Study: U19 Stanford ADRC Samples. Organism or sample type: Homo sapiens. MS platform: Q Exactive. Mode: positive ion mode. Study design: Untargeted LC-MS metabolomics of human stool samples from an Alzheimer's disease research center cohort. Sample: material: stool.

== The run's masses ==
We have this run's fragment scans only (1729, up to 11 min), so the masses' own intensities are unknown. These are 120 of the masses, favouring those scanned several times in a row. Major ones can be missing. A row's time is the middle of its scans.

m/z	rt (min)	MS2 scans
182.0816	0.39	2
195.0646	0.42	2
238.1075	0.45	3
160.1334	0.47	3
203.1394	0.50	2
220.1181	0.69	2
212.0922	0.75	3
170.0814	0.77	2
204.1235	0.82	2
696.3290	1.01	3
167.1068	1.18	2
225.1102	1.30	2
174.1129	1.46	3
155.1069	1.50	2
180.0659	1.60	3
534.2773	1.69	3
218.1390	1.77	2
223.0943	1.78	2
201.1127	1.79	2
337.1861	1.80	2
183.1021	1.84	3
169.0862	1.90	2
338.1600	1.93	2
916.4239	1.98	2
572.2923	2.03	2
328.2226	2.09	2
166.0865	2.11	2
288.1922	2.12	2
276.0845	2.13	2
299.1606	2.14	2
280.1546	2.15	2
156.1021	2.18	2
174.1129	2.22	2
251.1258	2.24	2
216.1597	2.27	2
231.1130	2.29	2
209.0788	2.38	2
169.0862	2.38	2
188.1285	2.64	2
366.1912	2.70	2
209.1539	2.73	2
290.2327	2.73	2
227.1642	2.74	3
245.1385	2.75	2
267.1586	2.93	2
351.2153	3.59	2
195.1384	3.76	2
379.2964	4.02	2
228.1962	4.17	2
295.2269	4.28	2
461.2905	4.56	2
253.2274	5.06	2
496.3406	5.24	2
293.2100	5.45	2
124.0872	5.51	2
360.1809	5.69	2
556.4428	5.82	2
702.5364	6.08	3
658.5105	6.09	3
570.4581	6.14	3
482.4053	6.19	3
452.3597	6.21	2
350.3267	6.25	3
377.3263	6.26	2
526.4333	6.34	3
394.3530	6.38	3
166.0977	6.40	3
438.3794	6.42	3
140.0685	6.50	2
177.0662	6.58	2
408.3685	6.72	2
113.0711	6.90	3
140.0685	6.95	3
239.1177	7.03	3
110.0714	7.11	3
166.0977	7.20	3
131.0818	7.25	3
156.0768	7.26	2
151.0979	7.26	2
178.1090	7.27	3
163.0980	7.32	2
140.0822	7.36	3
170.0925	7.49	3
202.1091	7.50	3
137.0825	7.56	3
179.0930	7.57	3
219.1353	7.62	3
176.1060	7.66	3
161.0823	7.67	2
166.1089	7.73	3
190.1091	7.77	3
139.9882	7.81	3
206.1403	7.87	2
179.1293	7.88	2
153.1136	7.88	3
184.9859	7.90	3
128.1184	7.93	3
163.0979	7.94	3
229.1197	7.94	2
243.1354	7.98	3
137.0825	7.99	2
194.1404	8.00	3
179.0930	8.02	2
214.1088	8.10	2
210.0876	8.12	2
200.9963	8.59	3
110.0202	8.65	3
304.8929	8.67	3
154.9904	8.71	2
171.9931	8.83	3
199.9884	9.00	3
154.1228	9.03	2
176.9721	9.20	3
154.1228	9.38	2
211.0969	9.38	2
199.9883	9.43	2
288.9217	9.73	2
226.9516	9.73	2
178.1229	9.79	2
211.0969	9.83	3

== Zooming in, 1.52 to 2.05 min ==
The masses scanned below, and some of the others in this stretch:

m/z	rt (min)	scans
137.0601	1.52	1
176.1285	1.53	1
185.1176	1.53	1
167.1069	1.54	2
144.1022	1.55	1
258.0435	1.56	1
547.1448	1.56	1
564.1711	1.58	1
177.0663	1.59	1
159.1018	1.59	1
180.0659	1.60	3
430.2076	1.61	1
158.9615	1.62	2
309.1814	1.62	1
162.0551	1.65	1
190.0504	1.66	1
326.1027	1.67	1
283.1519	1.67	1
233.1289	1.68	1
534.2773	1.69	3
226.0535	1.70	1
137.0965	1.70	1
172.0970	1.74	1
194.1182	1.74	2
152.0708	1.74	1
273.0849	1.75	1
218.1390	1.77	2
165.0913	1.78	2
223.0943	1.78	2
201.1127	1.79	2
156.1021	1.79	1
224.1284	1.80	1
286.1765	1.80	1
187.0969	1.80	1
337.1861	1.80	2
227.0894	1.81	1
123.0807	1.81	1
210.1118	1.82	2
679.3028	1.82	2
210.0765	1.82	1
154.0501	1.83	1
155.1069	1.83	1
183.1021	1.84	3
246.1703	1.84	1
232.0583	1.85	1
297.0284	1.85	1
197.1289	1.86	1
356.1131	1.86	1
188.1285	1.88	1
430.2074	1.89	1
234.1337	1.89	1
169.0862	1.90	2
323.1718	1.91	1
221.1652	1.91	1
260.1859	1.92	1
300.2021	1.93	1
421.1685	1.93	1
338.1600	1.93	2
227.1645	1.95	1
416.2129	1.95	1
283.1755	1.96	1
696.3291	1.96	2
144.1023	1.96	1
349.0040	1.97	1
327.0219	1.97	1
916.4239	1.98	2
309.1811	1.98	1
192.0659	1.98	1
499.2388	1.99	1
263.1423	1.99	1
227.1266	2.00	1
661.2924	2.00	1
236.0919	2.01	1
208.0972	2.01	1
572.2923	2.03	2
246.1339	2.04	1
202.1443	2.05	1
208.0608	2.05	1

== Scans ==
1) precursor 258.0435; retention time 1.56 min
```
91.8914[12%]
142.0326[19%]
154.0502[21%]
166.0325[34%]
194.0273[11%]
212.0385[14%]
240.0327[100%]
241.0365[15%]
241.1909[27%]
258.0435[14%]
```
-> C10H12NO5S+; most likely C10H11NO5S as [M+H]+. No structure assigned.
Fragment ions:
  258.0435 = precursor
  240.0327 = C10H10NO4S+
  212.0385 = C9H10NO3S+
  194.0273 = C9H8NO2S+
  166.0325 = C8H8NOS+
  154.0502 = C7H8NO3+
  142.0326 = C6H8NOS+

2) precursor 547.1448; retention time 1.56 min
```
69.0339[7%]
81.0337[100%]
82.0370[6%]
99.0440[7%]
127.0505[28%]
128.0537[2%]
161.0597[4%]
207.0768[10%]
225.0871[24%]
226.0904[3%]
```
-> Composition C20H28N4O12P+; not identified further. Another ion of the same compound would help confirm this.
Fragment ions:
  225.0871 = C10H13N2O4+
  207.0768 = C10H11N2O3+
  127.0505 = C5H7N2O2+
  99.0440 = C5H7O2+
  81.0337 = C5H5O+
  69.0339 = C4H5O+

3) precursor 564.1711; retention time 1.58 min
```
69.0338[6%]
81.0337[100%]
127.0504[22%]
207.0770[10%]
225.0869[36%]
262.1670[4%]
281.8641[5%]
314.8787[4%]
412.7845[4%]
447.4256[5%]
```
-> [M+NH4]+ of C20H27N4O12P; a weak lead is Cc1cn(C2CC(O)C(COP(=O)(O)OC3CC(n4cc(C)c(=O)[nH]c4=O)OC3CO)O2)c(=O)[nH]c1=O or something close to it. Likely class: Pyrimidine nucleotides.
Fragment ions:
  262.1670 = C13H20N5O+
  225.0869 = C10H13N2O4+
  207.0770 = C10H11N2O3+
  127.0504 = C5H7N2O2+
  81.0337 = C5H5O+
  69.0338 = C4H5O+
Candidates for C20H27N4O12P [M+NH4]+, with the chance of each:
  0.39 Cc1cn(C2CC(O)C(COP(=O)(O)OC3CC(n4cc(C)c(=O)[nH]c4=O)OC3CO)O2)c(=O)[nH]c1=O
  0.25 Cc1cn(C2CC(OP(=O)(O)OC3CC(n4cc(C)c(=O)[nH]c4=O)OC3CO)C(CO)O2)c(=O)[nH]c1=O
  0.36 not listed

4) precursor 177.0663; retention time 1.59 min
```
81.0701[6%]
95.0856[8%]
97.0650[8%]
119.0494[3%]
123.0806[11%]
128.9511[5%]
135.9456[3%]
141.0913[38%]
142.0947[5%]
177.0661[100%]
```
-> Composition C9H9N2O2+; not identified further. A better scan would help confirm this.

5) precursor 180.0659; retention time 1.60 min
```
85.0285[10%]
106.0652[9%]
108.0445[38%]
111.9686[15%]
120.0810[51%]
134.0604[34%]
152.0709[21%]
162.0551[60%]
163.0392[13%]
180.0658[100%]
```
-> Composition C9H10NO3+; not identified further.
Fragment ions:
  180.0658 = precursor
  163.0392 = C9H7O3+
  162.0551 = C9H8NO2+
  152.0709 = C8H10NO2+
  134.0604 = C8H8NO+
  108.0445 = C6H6NO+
  106.0652 = C7H8N+
  85.0285 = C4H5O2+
Candidates, with the chance of each:
  0.12 2-[2-formyl-5-(hydroxymethyl)pyrrol-1-yl]propanoic acid, CC(C(=O)O)n1c(C=O)ccc1CO as [M+H-H2O]+ (in silico)
  0.08 CC1C(=O)OCc2ccc(C=O)n21 as [M+H]+
  0.80 not listed

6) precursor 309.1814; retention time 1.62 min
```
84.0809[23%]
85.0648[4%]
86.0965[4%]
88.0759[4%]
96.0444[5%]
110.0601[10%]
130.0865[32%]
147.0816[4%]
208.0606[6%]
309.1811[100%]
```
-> Best ion formula, uncertain: C16H25N2O4+.
Fragment ions:
  309.1811 = precursor
  208.0606 = C10H10NO4+
  147.0816 = C10H11O+
  130.0865 = C6H12NO2+
  110.0601 = C6H8NO+
  96.0444 = C5H6NO+
  88.0759 = C4H10NO+
  86.0965 = C5H12N+
  85.0648 = C5H9O+
  84.0809 = C5H10N+

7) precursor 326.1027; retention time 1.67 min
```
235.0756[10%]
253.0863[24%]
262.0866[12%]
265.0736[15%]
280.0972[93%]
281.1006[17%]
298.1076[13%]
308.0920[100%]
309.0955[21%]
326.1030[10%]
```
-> C18H16NO5+; most likely C18H15NO5 as [M+H]+. No structure assigned.
Fragment ions:
  326.1030 = precursor
  308.0920 = C18H14NO4+
  298.1076 = C17H16NO4+
  280.0972 = C17H14NO3+
  265.0736 = C16H11NO3+•
  262.0866 = C17H12NO2+
  253.0863 = C16H13O3+
  235.0756 = C16H11O2+

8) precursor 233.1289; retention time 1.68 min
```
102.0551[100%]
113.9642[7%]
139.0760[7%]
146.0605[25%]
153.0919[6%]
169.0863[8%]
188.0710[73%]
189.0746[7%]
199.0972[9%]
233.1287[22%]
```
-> [M+H]+ of C13H16N2O2, probably 2-(dimethylamino)-3-(1H-indol-3-yl)propanoic acid, CN(C)C(Cc1c[nH]c2ccccc12)C(=O)O. Likely class: Indoles and derivatives.
Fragment ions:
  233.1287 = precursor
  188.0710 = C11H10NO2+
  153.0919 = C9H13O2+
  146.0605 = C9H8NO+
  139.0760 = C8H11O2+
  102.0551 = C4H8NO2+ (*C(C(=O)O)N(C)C)
Candidates for C13H16N2O2 [M+H]+, with the chance of each:
  0.75 2-(dimethylamino)-3-(1H-indol-3-yl)propanoic acid, CN(C)C(Cc1c[nH]c2ccccc12)C(=O)O
  0.25 not listed

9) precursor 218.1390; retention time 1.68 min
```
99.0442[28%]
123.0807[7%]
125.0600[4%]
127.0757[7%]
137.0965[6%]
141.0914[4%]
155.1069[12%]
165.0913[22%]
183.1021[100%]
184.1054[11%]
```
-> C10H20NO4+; most likely C10H16O4 as [M+NH4]+. No structure assigned.
Fragment ions:
  183.1021 = C10H15O3+
  165.0913 = C10H13O2+
  155.1069 = C9H15O2+
  141.0914 = C8H13O2+
  137.0965 = C9H13O+
  127.0757 = C7H11O2+
  123.0807 = C8H11O+
  99.0442 = C5H7O2+
Candidates for C10H16O4 [M+NH4]+, with the chance of each:
  0.18 6,9-dioxo-decanoic acid, CC(=O)CCC(=O)CCCCC(=O)O
  0.82 not listed

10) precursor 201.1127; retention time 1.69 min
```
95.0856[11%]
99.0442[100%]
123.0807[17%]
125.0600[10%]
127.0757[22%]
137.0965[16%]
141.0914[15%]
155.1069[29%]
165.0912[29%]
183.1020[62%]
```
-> Elutes with scan 9, and together they fit one molecule, C10H16O4, as [M+NH4]+ there and [M+H]+ here. So this ion is probably C10H17O4+.
Fragment ions:
  183.1020 = C10H15O3+
  165.0912 = C10H13O2+
  155.1069 = C9H15O2+
  141.0914 = C8H13O2+
  137.0965 = C9H13O+
  127.0757 = C7H11O2+
  125.0600 = C7H9O2+
  123.0807 = C8H11O+
  99.0442 = C5H7O2+
  95.0856 = C7H11+
Candidates for C10H16O4 [M+H]+, with the chance of each:
  0.31 6,9-dioxo-decanoic acid, CC(=O)CCC(=O)CCCCC(=O)O
  0.69 not listed

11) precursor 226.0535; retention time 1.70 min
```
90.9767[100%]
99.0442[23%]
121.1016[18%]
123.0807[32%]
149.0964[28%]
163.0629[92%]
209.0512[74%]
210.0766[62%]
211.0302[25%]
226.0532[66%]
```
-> Low-mass fragments fit 123.0807 C8H11O+, 99.0442 C5H7O2+. No confident formula. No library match.

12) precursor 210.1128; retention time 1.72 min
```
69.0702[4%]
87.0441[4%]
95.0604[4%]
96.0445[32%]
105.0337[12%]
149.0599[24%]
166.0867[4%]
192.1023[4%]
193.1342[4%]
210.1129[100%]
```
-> Composition C11H16NO3+; not identified further.
Fragment ions:
  210.1129 = precursor
  192.1023 = C11H14NO2+
  166.0867 = C9H12NO2+
  149.0599 = C9H9O2+
  105.0337 = C7H5O+
  96.0445 = C5H6NO+
  87.0441 = C4H7O2+
  69.0702 = C5H9+

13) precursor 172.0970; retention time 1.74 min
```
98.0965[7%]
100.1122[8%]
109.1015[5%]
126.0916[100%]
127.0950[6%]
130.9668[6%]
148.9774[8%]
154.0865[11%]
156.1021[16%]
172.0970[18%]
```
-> C8H14NO3+; most likely C8H13NO3 as [M+H]+. No structure assigned. Likely class: Carboxylic acids and derivatives.
Fragment ions:
  172.0970 = precursor
  154.0865 = C8H12NO2+
  126.0916 = C7H12NO+
  100.1122 = C6H14N+
  98.0965 = C6H12N+

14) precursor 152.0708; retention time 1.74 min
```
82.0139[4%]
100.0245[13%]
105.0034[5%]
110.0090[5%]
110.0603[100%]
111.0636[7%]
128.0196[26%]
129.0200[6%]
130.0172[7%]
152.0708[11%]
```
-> [M+H]+ of C8H9NO2; probably Acetaminophen, CC(=O)Nc1ccc(O)cc1 or a near isomer. Likely class: Phenols.
Fragment ions:
  152.0708 = precursor
  110.0603 = C6H8NO+
Candidates for C8H9NO2 [M+H]+, with the chance of each:
  0.47 Acetaminophen, CC(=O)Nc1ccc(O)cc1
  0.53 not listed

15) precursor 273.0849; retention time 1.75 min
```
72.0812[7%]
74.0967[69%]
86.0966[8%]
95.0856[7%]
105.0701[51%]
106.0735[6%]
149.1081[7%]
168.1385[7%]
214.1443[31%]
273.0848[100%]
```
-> Composition C12H14N2NaO4+; not identified further. Another ion of the same compound would help confirm this.

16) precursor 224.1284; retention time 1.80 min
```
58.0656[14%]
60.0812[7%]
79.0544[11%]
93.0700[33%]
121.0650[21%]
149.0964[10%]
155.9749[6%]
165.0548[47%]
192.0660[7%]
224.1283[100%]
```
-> Composition C12H18NO3+; not identified further.
Fragment ions:
  224.1283 = precursor
  165.0548 = C9H9O3+
  149.0964 = C10H13O+
  121.0650 = C8H9O+
  93.0700 = C7H9+
  79.0544 = C6H7+
  60.0812 = C3H10N+
  58.0656 = C3H8N+

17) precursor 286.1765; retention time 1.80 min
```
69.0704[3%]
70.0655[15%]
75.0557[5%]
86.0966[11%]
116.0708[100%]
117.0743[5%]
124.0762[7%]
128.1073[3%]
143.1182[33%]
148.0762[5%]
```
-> C13H24N3O4+; most likely C13H23N3O4 as [M+H]+. No structure assigned. Likely class: Carboxylic acids and derivatives.
Fragment ions:
  148.0762 = C9H10NO+
  143.1182 = C7H15N2O+
  124.0762 = C7H10NO+
  116.0708 = C5H10NO2+
  86.0966 = C5H12N+
  75.0557 = C2H7N2O+
  70.0655 = C4H8N+
Candidates for C13H23N3O4 [M+H]+, with the chance of each:
  0.51 Ala-Val-Pro, CC(N)C(=O)NC(C(=O)N1CCCC1C(=O)O)C(C)C
  0.04 Val-Ala-Pro, CC(NC(=O)C(N)C(C)C)C(=O)N1CCCC1C(=O)O
  0.04 CC(C)CC(N)C(=O)NCC(=O)N1CCCC1C(=O)O
  0.41 not listed

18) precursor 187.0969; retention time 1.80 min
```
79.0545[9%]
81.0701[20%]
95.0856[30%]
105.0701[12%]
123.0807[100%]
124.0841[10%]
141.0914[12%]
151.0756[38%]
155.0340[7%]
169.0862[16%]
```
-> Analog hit: Azelaic acid | O=C(O)CCCCCCCC(=O)O | [M+H]+ | delta -2.0157 | -H2. That gives C9H14O4 ([M+H]+). The scaffold is a hypothesis.
Fragment ions:
  169.0862 = C9H13O3+
  151.0756 = C9H11O2+
  141.0914 = C8H13O2+
  123.0807 = C8H11O+
  105.0701 = C8H9+
  95.0856 = C7H11+
  81.0701 = C6H9+
  79.0545 = C6H7+

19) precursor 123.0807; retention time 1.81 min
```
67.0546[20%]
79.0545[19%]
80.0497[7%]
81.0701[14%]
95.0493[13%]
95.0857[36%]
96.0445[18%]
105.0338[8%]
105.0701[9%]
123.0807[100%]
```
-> C8H11O+; most likely C8H10O as [M+H]+. No structure assigned. A better scan would help confirm this.
Fragment ions:
  123.0807 = precursor
  105.0701 = C8H9+
  95.0857 = C7H11+
  95.0493 = C6H7O+
  81.0701 = C6H9+
  79.0545 = C6H7+
  67.0546 = C5H7+
Candidates for C8H10O [M+H]+, with the chance of each:
  0.05 4-Ethylphenol, CCc1ccc(O)cc1
  0.03 2-Phenylethanol, OCCc1ccccc1
  0.03 2-Ethylphenol, CCc1ccccc1O
  0.89 not listed

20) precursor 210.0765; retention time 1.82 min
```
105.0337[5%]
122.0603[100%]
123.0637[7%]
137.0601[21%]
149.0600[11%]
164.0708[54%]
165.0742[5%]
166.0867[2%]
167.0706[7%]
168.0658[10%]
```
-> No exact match. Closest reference: N-Acetyl-3-hydroxy-L-tyrosine, CC(=O)NC(Cc1ccc(O)c(O)c1)C(=O)O ([M+H]+ 240.0866), shifted by -30.0106 (-CH2O). Formula C10H11NO4, [M+H]+. The scaffold is a hypothesis.
Fragment ions:
  168.0658 = C8H10NO3+
  164.0708 = C9H10NO2+
  137.0601 = C8H9O2+
  122.0603 = C7H8NO+
  105.0337 = C7H5O+

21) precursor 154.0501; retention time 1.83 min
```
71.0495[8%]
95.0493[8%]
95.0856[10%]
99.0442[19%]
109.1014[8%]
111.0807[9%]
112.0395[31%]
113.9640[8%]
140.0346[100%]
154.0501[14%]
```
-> C7H8NO3+; most likely C7H7NO3 as [M+H]+. No structure assigned.
Fragment ions:
  154.0501 = precursor
  140.0346 = C6H6NO3+
  112.0395 = C5H6NO2+
  99.0442 = C5H7O2+
  95.0493 = C6H7O+
  71.0495 = C4H7O+

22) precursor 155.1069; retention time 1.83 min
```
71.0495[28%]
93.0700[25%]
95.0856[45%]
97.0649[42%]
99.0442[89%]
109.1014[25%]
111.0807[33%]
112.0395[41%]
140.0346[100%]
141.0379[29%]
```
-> C9H15O2+; most likely C9H14O2 as [M+H]+. No structure assigned.
Fragment ions:
  111.0807 = C7H11O+
  109.1014 = C8H13+
  99.0442 = C5H7O2+
  97.0649 = C6H9O+
  95.0856 = C7H11+
  93.0700 = C7H9+
  71.0495 = C4H7O+

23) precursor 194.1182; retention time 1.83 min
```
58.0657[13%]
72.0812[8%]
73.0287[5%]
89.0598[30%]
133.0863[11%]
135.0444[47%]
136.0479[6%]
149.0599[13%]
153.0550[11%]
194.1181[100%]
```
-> Composition C11H16NO2+; not identified further.
Fragment ions:
  194.1181 = precursor
  149.0599 = C9H9O2+
  135.0444 = C8H7O2+
  73.0287 = C3H5O2+
  72.0812 = C4H10N+
  58.0657 = C3H8N+
Candidates, with the chance of each:
  0.22 (3-carboxyphenyl)methyl-trimethylazanium, C[N+](C)(C)Cc1cccc(C(=O)O)c1 as [M]+
  0.17 (4-carboxyphenyl)methyl-trimethylazanium, C[N+](C)(C)Cc1ccc(C(=O)O)cc1 as [M]+
  0.11 1,3-Benzodioxolylbutanamine, CCC(N)Cc1ccc2c(c1)OCO2 as [M+H]+
  0.03 C[N+](C)(C)CC(=O)c1ccc(O)cc1 as [M]+ (in silico)
  0.47 not listed

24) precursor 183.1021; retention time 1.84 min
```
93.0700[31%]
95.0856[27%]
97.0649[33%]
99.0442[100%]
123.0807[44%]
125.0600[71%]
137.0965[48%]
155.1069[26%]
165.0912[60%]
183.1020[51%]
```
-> Elutes with scan 9, and the two masses fit one molecule, C10H16O4, as [M+NH4]+ there and [M+H-H2O]+ here. That would make the ion C10H15O3+.
Fragment ions:
  183.1020 = precursor
  165.0912 = C10H13O2+
  155.1069 = C9H15O2+
  137.0965 = C9H13O+
  125.0600 = C7H9O2+
  123.0807 = C8H11O+
  99.0442 = C5H7O2+
  97.0649 = C6H9O+
  95.0856 = C7H11+
  93.0700 = C7H9+

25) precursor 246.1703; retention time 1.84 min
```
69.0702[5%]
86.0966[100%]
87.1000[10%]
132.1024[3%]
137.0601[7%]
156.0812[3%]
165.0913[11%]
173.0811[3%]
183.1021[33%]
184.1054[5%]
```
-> Composition C12H24NO4+; not identified further. Likely class: Carboxylic acids and derivatives.
Fragment ions:
  183.1021 = C10H15O3+
  165.0913 = C10H13O2+
  86.0966 = C5H12N+
  69.0702 = C5H9+

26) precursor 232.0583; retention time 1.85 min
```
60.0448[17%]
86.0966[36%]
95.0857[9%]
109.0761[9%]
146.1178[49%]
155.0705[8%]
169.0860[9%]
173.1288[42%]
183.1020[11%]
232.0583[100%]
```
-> Elutes with scan 20, and the two masses fit one molecule, C10H11NO4, as [M+H]+ there and [M+Na]+ here. So this ion is probably C10H11NNaO4+.

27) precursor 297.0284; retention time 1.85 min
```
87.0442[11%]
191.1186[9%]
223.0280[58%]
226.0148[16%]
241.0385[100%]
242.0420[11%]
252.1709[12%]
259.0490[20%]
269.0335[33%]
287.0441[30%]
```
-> Mass differences fit CO to 269.0335, C2H2O3 to 223.0280. Low-mass fragments fit 87.0442 C4H7O2+. Candidate ion formulas, none certain: C12H10ClN2O5+ 0.16. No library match.

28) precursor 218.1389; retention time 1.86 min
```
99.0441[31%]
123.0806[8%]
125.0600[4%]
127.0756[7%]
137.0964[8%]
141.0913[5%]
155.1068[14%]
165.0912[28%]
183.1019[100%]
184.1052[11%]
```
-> C10H20NO4+; most likely C10H16O4 as [M+NH4]+. No structure assigned.
Fragment ions:
  183.1019 = C10H15O3+
  165.0912 = C10H13O2+
  155.1068 = C9H15O2+
  141.0913 = C8H13O2+
  137.0964 = C9H13O+
  127.0756 = C7H11O2+
  125.0600 = C7H9O2+
  123.0806 = C8H11O+
  99.0441 = C5H7O2+
Candidates for C10H16O4 [M+NH4]+, with the chance of each:
  0.18 6,9-dioxo-decanoic acid, CC(=O)CCC(=O)CCCCC(=O)O
  0.82 not listed

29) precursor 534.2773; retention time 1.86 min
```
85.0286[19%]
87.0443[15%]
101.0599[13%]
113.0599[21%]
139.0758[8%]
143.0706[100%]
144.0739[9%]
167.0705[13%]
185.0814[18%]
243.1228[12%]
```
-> Best ion formula, uncertain: C21H44NO14+.
Fragment ions:
  243.1228 = C12H19O5+
  185.0814 = C9H13O4+
  167.0705 = C9H11O3+
  143.0706 = C7H11O3+
  139.0758 = C8H11O2+
  113.0599 = C6H9O2+
  101.0599 = C5H9O2+
  87.0443 = C4H7O2+
  85.0286 = C4H5O2+

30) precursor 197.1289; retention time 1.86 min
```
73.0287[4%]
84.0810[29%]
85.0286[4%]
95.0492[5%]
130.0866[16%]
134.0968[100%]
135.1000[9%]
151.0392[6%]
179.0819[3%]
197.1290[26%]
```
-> Composition C10H17N2O2+; not identified further. Likely class: Carboxylic acids and derivatives.
Fragment ions:
  197.1290 = precursor
  134.0968 = C9H12N+
  130.0866 = C6H12NO2+
  95.0492 = C6H7O+
  84.0810 = C5H10N+
  73.0287 = C3H5O2+

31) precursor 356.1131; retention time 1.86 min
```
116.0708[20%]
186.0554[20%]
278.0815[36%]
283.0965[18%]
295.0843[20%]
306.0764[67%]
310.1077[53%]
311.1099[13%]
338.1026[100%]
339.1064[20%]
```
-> C19H18NO6+; most likely C19H17NO6 as [M+H]+. No structure assigned.
Fragment ions:
  338.1026 = C19H16NO5+
  310.1077 = C18H16NO4+
  306.0764 = C18H12NO4+
  295.0843 = C17H13NO4+•
  283.0965 = C17H15O4+
  278.0815 = C17H12NO3+
  186.0554 = C11H8NO2+
  116.0708 = C5H10NO2+

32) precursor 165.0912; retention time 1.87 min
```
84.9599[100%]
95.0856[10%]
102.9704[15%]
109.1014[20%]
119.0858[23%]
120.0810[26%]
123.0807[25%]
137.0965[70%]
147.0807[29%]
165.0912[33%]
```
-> Appears at about the same time as scan 9, and together they fit one molecule, C10H16O4, as [M+NH4]+ there and [M+H-2H2O]+ here. Going by this scan only: Mass differences fit H2O to 147.0807, CO to 137.0965, C2H2O to 123.0807, CH2O2 to 119.0858. Low-mass fragments fit 137.0965 C9H13O+, 123.0807 C8H11O+, 120.0810 C8H10N+, 119.0858 C9H11+, 109.1014 C8H13+, 95.0856 C7H11+. Often a marker: 120.0810 (phenylalanine immonium); isomers are possible. No confident formula. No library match.

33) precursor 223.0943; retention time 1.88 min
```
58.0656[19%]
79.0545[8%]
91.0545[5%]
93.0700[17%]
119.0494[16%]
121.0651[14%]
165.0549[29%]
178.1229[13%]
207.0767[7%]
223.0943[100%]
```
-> Comes out with scan 9, and the two masses fit one molecule, C10H16O4, as [M+NH4]+ there and [M+Na]+ here. So this ion is probably C10H16NaO4+.

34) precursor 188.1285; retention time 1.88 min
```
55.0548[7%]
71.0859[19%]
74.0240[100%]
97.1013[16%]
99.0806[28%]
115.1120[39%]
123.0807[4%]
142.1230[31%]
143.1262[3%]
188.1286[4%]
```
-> [M+H]+ of C9H17NO3, probably 2-amino-4-oxononanoic acid, CCCCCC(=O)CC(N)C(=O)O. Likely class: Carboxylic acids and derivatives.
Fragment ions:
  188.1286 = precursor
  142.1230 = C8H16NO+
  115.1120 = C7H15O+ (*CC(=O)CCCCC)
  99.0806 = C6H11O+ (*C(=O)CCCCC)
  97.1013 = C7H13+
  74.0240 = C2H4NO2+
  71.0859 = C5H11+ (*CCCCC)
  55.0548 = C4H7+
Candidates for C9H17NO3 [M+H]+, with the chance of each:
  0.70 2-amino-4-oxononanoic acid, CCCCCC(=O)CC(N)C(=O)O
  0.30 not listed

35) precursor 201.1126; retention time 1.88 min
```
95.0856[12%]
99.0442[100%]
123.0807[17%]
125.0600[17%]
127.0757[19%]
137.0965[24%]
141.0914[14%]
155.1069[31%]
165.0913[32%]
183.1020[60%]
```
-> Appears at about the same time as scan 9, and together they fit one molecule, C10H16O4, as [M+NH4]+ there and [M+H]+ here. The ion is then C10H17O4+.
Fragment ions:
  183.1020 = C10H15O3+
  165.0913 = C10H13O2+
  155.1069 = C9H15O2+
  141.0914 = C8H13O2+
  137.0965 = C9H13O+
  127.0757 = C7H11O2+
  125.0600 = C7H9O2+
  123.0807 = C8H11O+
  99.0442 = C5H7O2+
  95.0856 = C7H11+

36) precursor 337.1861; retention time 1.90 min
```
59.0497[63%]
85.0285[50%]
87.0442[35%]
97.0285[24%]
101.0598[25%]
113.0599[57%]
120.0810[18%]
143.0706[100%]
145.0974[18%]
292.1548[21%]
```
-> Low-mass fragments fit 145.0974 C6H13N2O2+, 143.0706 C7H11O3+, 120.0810 C8H10N+, 113.0599 C6H9O2+, 101.0598 C5H9O2+, 97.0285 C5H5O2+, 87.0442 C4H7O2+, 85.0285 C4H5O2+, 59.0497 C3H7O+. Often a marker: 120.0810 (phenylalanine immonium); isomers are possible. No confident formula. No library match.

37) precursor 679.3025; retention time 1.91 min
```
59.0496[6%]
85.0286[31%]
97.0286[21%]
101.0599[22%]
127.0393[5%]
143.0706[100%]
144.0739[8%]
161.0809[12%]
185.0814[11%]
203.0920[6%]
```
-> Candidate ion formulas, none certain: C27H51O19+ 0.78; C38H48O9P+ 0.08. Top candidate: [M+H]+ of C27H50O19. Assuming C27H51O19+: fragment formulas: 203.0920 C9H15O5+, 185.0814 C9H13O4+, 161.0809 C7H13O4+, 143.0706 C7H11O3+, 127.0393 C6H7O3+, 101.0599 C5H9O2+, 97.0286 C5H5O2+, 85.0286 C4H5O2+, 59.0496 C3H7O+. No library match.

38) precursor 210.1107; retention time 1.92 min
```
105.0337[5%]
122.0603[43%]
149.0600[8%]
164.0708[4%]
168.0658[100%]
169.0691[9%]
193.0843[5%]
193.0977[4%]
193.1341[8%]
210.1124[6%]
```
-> No confident formula. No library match.

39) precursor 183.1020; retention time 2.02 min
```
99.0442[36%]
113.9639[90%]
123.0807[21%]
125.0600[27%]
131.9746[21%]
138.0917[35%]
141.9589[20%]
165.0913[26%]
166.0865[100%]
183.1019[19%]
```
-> This mass peaks at the same time as that of scan 9, and together they fit one molecule, C10H16O4, as [M+NH4]+ there and [M+H-H2O]+ here. That would make the ion C10H15O3+.

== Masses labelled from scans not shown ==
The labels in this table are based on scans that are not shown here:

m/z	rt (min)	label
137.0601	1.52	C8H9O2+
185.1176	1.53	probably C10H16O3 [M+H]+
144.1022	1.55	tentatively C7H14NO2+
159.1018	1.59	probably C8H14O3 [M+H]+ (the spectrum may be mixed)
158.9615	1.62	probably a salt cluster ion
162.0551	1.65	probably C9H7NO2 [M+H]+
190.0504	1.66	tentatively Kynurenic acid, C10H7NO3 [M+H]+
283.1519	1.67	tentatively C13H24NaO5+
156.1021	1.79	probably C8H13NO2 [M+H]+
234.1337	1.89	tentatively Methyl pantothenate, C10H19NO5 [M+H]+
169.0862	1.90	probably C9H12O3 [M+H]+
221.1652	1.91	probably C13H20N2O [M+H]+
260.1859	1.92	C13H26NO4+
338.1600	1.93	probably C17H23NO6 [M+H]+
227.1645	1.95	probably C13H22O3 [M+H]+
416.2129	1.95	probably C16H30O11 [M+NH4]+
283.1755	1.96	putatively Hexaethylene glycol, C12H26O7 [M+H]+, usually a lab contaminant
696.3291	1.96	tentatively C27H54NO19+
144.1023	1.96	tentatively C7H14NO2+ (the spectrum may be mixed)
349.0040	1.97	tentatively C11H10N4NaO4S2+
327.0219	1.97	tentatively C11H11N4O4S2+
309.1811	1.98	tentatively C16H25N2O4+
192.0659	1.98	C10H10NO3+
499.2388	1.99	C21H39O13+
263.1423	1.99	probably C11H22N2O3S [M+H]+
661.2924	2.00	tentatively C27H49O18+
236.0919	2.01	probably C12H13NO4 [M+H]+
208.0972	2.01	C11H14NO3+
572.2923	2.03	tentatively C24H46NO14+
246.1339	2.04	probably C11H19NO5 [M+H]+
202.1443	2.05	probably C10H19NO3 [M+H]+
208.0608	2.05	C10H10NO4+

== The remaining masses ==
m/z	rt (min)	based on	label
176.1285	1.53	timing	probably [M+NH4]+ of the molecule that gives 159.1018 (C8H14O3)
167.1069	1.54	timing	probably [M+H-H2O]+ of the molecule that gives 185.1176 (C10H16O3)
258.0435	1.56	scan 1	probably C10H11NO5S [M+H]+
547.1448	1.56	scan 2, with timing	probably [M+H]+ of the molecule that gives 564.1711 (C20H27N4O12P)
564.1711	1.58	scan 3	tentatively Cc1cn(C2CC(O)C(COP(=O)(O)OC3CC(n4cc(C)c(=O)[nH]c4=O)OC3CO)O2)c(=O)[nH]c1=O or an isomer, C20H27N4O12P [M+NH4]+
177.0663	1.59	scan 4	probably C9H9N2O2+
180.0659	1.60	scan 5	C9H10NO3+
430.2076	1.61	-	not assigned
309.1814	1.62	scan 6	tentatively C16H25N2O4+
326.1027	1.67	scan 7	probably C18H15NO5 [M+H]+
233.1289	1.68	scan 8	likely 2-(dimethylamino)-3-(1H-indol-3-yl)propanoic acid, C13H16N2O2 [M+H]+
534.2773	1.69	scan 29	tentatively C21H44NO14+
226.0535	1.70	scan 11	not assigned
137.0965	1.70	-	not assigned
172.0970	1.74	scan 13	probably C8H13NO3 [M+H]+
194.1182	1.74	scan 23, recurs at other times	C11H16NO2+ (perhaps background, or a peak's tail)
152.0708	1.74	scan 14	likely Acetaminophen or an isomer, C8H9NO2 [M+H]+
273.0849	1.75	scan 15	probably C12H14N2NaO4+
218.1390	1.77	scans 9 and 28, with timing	probably [M+NH4]+ of the molecule that gives 201.1127 (C10H16O4)
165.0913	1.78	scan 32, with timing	probably [M+H-2H2O]+ of the molecule that gives 201.1127 (C10H16O4)
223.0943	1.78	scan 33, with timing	probably [M+Na]+ of the molecule that gives 201.1127 (C10H16O4)
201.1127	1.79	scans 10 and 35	probably C10H16O4 [M+H]+
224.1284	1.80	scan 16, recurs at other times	C12H18NO3+ (perhaps background, or a peak's tail)
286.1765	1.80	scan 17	probably C13H23N3O4 [M+H]+
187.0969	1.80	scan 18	probably C9H14O4 [M+H]+
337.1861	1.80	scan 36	not assigned
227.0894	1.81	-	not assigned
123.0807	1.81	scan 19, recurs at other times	probably C8H10O [M+H]+ (perhaps background, or a peak's tail)
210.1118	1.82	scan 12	C11H16NO3+
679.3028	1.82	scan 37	not assigned
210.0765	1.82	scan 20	probably C10H11NO4 [M+H]+
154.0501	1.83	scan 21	probably C7H7NO3 [M+H]+
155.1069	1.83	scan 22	probably C9H14O2 [M+H]+
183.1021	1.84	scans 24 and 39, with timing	probably [M+H-H2O]+ of the molecule that gives 201.1127 (C10H16O4)
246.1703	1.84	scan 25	C12H24NO4+
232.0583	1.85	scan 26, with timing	probably [M+Na]+ of the molecule that gives 210.0765 (C10H11NO4)
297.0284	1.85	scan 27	not assigned
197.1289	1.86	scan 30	C10H17N2O2+
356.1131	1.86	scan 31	probably C19H17NO6 [M+H]+
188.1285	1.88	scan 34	likely 2-amino-4-oxononanoic acid, C9H17NO3 [M+H]+
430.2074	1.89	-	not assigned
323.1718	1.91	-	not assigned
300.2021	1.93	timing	probably [M+NH4]+ of the molecule that gives 283.1755 (putatively Hexaethylene glycol), usually a lab contaminant
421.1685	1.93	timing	probably [M+Na]+ of the molecule that gives 416.2129 (C16H30O11)
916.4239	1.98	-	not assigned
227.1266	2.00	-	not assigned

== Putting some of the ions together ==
- At 1.53 min, 2 masses probably come from one molecule, C10H16O3: 185.1176 [M+H]+ and 167.1069 [M+H-H2O]+.
- At 1.58 min, 2 masses probably come from one molecule, tentatively Cc1cn(C2CC(O)C(COP(=O)(O)OC3CC(n4cc(C)c(=O)[nH]c4=O)OC3CO)O2)c(=O)[nH]c1=O or an isomer (C20H27N4O12P): 564.1711 [M+NH4]+ and 547.1448 [M+H]+.
- At 1.59 min, 2 masses probably come from one molecule, C8H14O3: 159.1018 [M+H]+ and 176.1285 [M+NH4]+.
- At 1.79 min, 5 masses probably come from one molecule, C10H16O4: 201.1127 [M+H]+, 223.0943 [M+Na]+, 218.1390 [M+NH4]+, 183.1021 [M+H-H2O]+ and 165.0913 [M+H-2H2O]+.
- At 1.82 min, 2 masses probably come from one molecule, C10H11NO4: 210.0765 [M+H]+ and 232.0583 [M+Na]+.
- At 1.95 min, 2 masses probably come from one molecule, C16H30O11: 416.2129 [M+NH4]+ and 421.1685 [M+Na]+.
- At 1.96 min, 2 masses probably come from one molecule, putatively Hexaethylene glycol (C12H26O7), usually a lab contaminant: 283.1755 [M+H]+ and 300.2021 [M+NH4]+.